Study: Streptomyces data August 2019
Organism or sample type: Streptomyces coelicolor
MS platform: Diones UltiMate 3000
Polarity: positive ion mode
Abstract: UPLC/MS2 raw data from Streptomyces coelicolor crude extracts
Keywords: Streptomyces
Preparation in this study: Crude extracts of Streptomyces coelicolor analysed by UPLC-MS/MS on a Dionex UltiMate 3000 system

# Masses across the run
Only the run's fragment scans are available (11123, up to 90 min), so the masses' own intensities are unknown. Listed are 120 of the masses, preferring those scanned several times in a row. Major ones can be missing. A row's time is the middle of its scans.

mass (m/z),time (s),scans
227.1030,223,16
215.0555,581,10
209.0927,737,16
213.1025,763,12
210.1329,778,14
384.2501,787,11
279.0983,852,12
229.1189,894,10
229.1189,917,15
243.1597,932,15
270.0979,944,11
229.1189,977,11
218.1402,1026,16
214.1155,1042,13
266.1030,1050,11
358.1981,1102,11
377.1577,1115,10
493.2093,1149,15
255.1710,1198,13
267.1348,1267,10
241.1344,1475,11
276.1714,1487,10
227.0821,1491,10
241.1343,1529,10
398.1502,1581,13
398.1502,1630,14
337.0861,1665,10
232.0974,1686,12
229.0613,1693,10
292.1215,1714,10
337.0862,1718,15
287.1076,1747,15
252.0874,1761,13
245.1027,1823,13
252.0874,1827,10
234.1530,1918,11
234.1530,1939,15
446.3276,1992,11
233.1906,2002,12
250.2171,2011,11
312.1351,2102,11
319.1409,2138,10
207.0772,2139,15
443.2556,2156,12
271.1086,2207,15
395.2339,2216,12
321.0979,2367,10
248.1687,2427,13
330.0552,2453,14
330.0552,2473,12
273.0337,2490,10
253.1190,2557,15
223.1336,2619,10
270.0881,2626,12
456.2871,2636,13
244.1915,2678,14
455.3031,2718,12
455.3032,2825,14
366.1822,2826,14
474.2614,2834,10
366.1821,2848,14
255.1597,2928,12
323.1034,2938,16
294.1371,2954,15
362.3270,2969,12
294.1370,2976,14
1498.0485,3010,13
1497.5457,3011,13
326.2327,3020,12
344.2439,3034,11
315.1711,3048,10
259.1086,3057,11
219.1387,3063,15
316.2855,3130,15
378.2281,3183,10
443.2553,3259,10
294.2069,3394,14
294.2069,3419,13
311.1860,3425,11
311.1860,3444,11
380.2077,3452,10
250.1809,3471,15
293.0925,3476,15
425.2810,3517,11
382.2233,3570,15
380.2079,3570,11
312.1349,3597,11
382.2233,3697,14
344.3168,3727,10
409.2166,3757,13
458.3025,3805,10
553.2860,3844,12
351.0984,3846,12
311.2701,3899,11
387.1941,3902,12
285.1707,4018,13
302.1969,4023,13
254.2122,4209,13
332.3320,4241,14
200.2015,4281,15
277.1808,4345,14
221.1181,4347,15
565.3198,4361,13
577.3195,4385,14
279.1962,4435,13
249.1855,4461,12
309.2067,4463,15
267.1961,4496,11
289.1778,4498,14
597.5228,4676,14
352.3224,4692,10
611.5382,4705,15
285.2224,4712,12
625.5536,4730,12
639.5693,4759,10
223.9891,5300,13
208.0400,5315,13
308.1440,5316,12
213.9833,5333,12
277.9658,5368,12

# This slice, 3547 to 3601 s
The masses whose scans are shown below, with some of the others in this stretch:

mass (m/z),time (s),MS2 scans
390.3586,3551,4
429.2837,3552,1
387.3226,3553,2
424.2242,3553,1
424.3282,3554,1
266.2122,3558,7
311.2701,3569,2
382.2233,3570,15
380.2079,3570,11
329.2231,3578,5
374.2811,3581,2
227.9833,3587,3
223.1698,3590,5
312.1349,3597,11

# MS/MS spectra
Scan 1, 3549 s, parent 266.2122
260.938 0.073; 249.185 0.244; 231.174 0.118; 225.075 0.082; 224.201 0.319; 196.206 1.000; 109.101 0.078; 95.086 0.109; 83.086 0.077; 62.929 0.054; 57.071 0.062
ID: Assigned product ions: 249.185 C16H25O2+, 224.201 C14H26NO+, 196.206 C13H26N+. Best ion formula, uncertain: C16H28NO2+.

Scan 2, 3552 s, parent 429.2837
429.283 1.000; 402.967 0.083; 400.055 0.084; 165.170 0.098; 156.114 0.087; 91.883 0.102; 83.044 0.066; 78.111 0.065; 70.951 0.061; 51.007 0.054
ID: Best ion formula, uncertain: C21H42NaO7+. This ion alone may not settle the call.

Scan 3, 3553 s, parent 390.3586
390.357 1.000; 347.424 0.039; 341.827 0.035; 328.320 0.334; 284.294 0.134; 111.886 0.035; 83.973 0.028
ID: Best ion formula, uncertain: C22H48NO4+.

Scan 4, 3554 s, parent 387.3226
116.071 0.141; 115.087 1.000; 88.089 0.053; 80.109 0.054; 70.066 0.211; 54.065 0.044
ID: Fragment formulas: 116.071 C5H10NO2+, 115.087 C5H11N2O+, 70.066 C4H8N+. Tentatively 3-hydroxyhexadecanoyl ornithine, CCCCCCCCCCCCCC(O)CC(=O)NC(CCCN)C(=O)O or a related isomer (C21H42N2O4, [M+H]+). Class: Carboxylic acids and derivatives.

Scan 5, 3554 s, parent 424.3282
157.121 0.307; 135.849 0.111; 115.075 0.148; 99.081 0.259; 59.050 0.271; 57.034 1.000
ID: [M+NH4]+ of C21H42O7; best candidate, uncertain: C=CCOCC(C)OCC(C)OCC(C)OCC(C)OCC(C)OCC(C)O. Class: Organooxygen compounds. A better scan would help confirm this.
Possible structures for C21H42O7 [M+NH4]+ (probability):
- C=CCOCC(C)OCC(C)OCC(C)OCC(C)OCC(C)OCC(C)O, p=0.56
- C=CCOC(C)COC(C)COC(C)COC(C)COC(C)COC(C)CO (in silico), p=0.03
- something else, p=0.41

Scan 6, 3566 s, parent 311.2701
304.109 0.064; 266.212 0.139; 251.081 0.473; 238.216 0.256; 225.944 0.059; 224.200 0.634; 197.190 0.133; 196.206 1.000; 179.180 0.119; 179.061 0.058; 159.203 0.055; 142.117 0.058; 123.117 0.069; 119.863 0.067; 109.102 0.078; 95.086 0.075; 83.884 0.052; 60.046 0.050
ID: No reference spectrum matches. No formula scored well. Neutral losses: C2H7N to 266.212. Small ions: 123.117 C9H15+, 95.086 C7H11+.

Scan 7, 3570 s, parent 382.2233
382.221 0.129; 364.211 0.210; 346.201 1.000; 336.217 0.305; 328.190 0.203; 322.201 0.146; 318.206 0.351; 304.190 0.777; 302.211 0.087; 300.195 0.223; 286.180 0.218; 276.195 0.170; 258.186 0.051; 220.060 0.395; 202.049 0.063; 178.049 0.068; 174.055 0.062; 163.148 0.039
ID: Assigned product ions: 346.201 C20H28NO4+, 318.206 C19H28NO3+, 304.190 C18H26NO3+. Composition C20H32NO6+; not identified further.

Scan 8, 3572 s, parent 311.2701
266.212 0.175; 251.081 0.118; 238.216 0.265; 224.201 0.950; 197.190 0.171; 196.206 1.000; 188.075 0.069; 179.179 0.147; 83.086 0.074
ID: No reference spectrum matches. Ranked ion formulas (unconfirmed): C18H35N2O2+ 0.69. Top candidate: [M+H]+ of C18H34N2O2. Assuming C18H35N2O2+: assigned product ions: 266.212 C16H28NO2+, 238.216 C15H28NO+, 224.201 C14H26NO+, 197.190 C13H25O+, 196.206 C13H26N+, 179.179 C13H23+. Neutral losses: C2H7N to 266.212.

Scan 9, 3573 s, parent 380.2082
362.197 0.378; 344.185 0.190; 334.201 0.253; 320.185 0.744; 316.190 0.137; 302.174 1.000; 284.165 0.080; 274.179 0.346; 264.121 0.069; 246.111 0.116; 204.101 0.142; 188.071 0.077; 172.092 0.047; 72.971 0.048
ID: Assigned ions: 362.197 C20H28NO5+, 334.201 C19H28NO4+, 320.185 C18H26NO4+. Likely formula C20H29NO6 ([M+H]+, ion C20H30NO6+).

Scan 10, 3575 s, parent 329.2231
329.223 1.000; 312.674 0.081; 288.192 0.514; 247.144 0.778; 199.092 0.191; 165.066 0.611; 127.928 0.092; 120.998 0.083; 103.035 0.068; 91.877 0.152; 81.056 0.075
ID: Likely formula C20H28N2O2 ([M+H]+, ion C20H29N2O2+). A better scan would help confirm this.
Possible structures for C20H28N2O2 [M+H]+ (probability):
- 4-N,4-N-dicyclohexylbenzene-1,4-dicarboxamide, NC(=O)c1ccc(C(=O)N(C2CCCCC2)C2CCCCC2)cc1, p=0.33
- 1-N,4-N-dicyclohexylbenzene-1,4-dicarboxamide, O=C(NC1CCCCC1)c1ccc(C(=O)NC2CCCCC2)cc1, p=0.08
- 1-N,3-N-bis(2-methylcyclopentyl)benzene-1,3-dicarboxamide, CC1CCCC1NC(=O)c1cccc(C(=O)NC2CCCC2C)c1, p=0.03
- something else, p=0.56

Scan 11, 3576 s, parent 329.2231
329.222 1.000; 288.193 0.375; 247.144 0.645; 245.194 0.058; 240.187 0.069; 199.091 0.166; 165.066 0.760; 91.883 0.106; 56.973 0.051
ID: Fragment formulas: 247.144 C14H19N2O2+, 165.066 C8H9N2O2+. Best ion formula, uncertain: C20H29N2O2+.

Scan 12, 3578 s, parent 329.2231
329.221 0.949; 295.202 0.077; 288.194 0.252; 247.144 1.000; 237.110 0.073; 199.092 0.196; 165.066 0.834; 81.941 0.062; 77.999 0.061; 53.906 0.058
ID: Fragments: 247.144 C14H19N2O2+, 165.066 C8H9N2O2+, 77.999 C4NO+. Likely formula C20H28N2O2 ([M+H]+, ion C20H29N2O2+).
Possible structures for C20H28N2O2 [M+H]+ (probability):
- 1-N,4-N-dicyclohexylbenzene-1,4-dicarboxamide, O=C(NC1CCCCC1)c1ccc(C(=O)NC2CCCCC2)cc1, p=0.13
- 4-N,4-N-dicyclohexylbenzene-1,4-dicarboxamide, NC(=O)c1ccc(C(=O)N(C2CCCCC2)C2CCCCC2)cc1, p=0.10
- 1-N,3-N-dicyclohexylbenzene-1,3-dicarboxamide, O=C(NC1CCCCC1)c1cccc(C(=O)NC2CCCCC2)c1, p=0.04
- something else, p=0.73

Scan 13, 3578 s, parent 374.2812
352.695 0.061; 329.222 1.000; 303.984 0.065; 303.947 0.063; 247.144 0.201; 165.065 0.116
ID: Peaks explained: 329.222 C20H29N2O2+, 247.144 C14H19N2O2+. Likely formula C22H35N3O2 ([M+H]+, ion C22H36N3O2+).

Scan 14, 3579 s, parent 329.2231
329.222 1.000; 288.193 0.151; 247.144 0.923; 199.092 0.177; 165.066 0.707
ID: Peaks explained: 247.144 C14H19N2O2+, 165.066 C8H9N2O2+. Likely formula C20H28N2O2 ([M+H]+, ion C20H29N2O2+).
Possible structures for C20H28N2O2 [M+H]+ (probability):
- 1-N,4-N-dicyclohexylbenzene-1,4-dicarboxamide, O=C(NC1CCCCC1)c1ccc(C(=O)NC2CCCCC2)cc1, p=0.13
- 4-N,4-N-dicyclohexylbenzene-1,4-dicarboxamide, NC(=O)c1ccc(C(=O)N(C2CCCCC2)C2CCCCC2)cc1, p=0.10
- 1-N,3-N-dicyclohexylbenzene-1,3-dicarboxamide, O=C(NC1CCCCC1)c1cccc(C(=O)NC2CCCCC2)c1, p=0.04
- something else, p=0.73

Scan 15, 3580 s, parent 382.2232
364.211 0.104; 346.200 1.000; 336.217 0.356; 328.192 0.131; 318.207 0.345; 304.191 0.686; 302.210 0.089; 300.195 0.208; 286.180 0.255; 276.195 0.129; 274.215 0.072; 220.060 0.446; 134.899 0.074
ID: Fragment formulas: 336.217 C19H30NO4+, 318.207 C19H28NO3+, 304.191 C18H26NO3+, 286.180 C18H24NO2+. Likely formula C20H31NO6 ([M+H]+, ion C20H32NO6+).

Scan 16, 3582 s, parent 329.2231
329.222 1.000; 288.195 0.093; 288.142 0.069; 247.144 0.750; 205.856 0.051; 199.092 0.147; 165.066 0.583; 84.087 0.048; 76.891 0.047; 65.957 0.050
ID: Peaks explained: 247.144 C14H19N2O2+, 165.066 C8H9N2O2+. Likely formula C20H28N2O2 ([M+H]+, ion C20H29N2O2+).
Possible structures for C20H28N2O2 [M+H]+ (probability):
- 1-N,4-N-dicyclohexylbenzene-1,4-dicarboxamide, O=C(NC1CCCCC1)c1ccc(C(=O)NC2CCCCC2)cc1, p=0.13
- 4-N,4-N-dicyclohexylbenzene-1,4-dicarboxamide, NC(=O)c1ccc(C(=O)N(C2CCCCC2)C2CCCCC2)cc1, p=0.10
- 1-N,3-N-dicyclohexylbenzene-1,3-dicarboxamide, O=C(NC1CCCCC1)c1cccc(C(=O)NC2CCCCC2)c1, p=0.04
- something else, p=0.73

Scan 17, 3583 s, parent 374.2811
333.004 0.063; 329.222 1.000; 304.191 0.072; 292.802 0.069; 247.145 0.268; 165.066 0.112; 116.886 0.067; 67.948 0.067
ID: Assigned product ions: 329.222 C20H29N2O2+, 247.145 C14H19N2O2+, 165.066 C8H9N2O2+. Likely formula C22H35N3O2 ([M+H]+, ion C22H36N3O2+).

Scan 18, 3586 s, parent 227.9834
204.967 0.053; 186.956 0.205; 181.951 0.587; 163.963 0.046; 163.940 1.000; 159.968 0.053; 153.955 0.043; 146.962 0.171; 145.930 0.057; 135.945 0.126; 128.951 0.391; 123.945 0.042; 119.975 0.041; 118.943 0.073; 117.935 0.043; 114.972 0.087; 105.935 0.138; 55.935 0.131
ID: Likely inorganic or metal-containing ion.

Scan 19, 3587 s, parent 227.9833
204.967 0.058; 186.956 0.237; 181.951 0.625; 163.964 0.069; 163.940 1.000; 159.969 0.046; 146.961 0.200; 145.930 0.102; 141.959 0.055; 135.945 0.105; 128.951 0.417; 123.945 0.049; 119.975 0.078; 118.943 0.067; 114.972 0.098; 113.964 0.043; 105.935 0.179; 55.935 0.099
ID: Likely inorganic or metal-containing ion.

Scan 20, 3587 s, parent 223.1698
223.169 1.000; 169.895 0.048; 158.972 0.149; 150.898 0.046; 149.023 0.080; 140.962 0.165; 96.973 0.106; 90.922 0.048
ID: Composition C14H23O2+; not identified further. A better scan would help confirm this.

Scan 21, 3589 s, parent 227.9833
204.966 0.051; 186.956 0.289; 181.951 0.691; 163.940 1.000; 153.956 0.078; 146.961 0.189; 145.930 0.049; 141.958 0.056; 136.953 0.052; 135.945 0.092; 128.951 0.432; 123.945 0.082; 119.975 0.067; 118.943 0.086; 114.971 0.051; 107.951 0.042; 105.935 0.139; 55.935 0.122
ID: Likely inorganic or metal-containing ion.

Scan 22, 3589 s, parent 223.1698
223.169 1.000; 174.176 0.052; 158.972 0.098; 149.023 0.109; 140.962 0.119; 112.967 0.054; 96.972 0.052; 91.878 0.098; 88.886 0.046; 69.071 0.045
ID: Best ion formula, uncertain: C14H23O2+. A better scan would help confirm this.

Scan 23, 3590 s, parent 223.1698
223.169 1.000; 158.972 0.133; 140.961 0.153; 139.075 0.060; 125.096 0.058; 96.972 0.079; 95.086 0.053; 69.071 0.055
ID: Composition C14H23O2+; not identified further. A better scan would help confirm this.

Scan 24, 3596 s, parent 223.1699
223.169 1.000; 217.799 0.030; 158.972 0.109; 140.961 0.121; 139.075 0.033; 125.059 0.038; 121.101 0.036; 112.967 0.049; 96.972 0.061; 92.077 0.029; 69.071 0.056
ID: Composition C14H23O2+; not identified further. A better scan would help confirm this.

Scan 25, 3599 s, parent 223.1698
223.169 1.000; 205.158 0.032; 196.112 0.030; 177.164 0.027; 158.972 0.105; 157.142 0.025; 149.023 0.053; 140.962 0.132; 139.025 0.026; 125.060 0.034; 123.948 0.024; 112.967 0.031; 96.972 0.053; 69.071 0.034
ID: Composition C14H23O2+; not identified further. A better scan would help confirm this.

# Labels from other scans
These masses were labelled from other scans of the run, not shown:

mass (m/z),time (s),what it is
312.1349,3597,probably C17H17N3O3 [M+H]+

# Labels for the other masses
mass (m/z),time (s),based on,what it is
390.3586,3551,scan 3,tentatively C22H48NO4+
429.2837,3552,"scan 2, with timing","probably [M+Na]+ of the molecule that gives 424.3282 (tentatively C=CCOCC(C)OCC(C)OCC(C)OCC(C)OCC(C)OCC(C)O), usually a lab contaminant"
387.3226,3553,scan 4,"tentatively 3-hydroxyhexadecanoyl ornithine or an isomer, C21H42N2O4 [M+H]+"
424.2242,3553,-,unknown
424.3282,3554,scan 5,"tentatively C=CCOCC(C)OCC(C)OCC(C)OCC(C)OCC(C)OCC(C)O, C21H42O7 [M+NH4]+, usually a lab contaminant"
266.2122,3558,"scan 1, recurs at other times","tentatively C16H28NO2+ (perhaps background, or a peak's tail)"
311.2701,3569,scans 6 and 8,unknown
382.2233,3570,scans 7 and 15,probably C20H31NO6 [M+H]+
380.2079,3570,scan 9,probably C20H29NO6 [M+H]+
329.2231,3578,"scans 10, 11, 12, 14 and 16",probably C20H28N2O2 [M+H]+
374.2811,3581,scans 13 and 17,probably C22H35N3O2 [M+H]+
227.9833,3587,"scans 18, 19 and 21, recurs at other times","probably an inorganic or metal-containing ion (perhaps background, or a peak's tail)"
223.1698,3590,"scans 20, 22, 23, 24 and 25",probably C14H23O2+

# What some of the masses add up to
- At 3554 s, 2 masses probably come from one molecule, tentatively C=CCOCC(C)OCC(C)OCC(C)OCC(C)OCC(C)OCC(C)O (C21H42O7), usually a lab contaminant: 424.3282 [M+NH4]+ and 429.2837 [M+Na]+.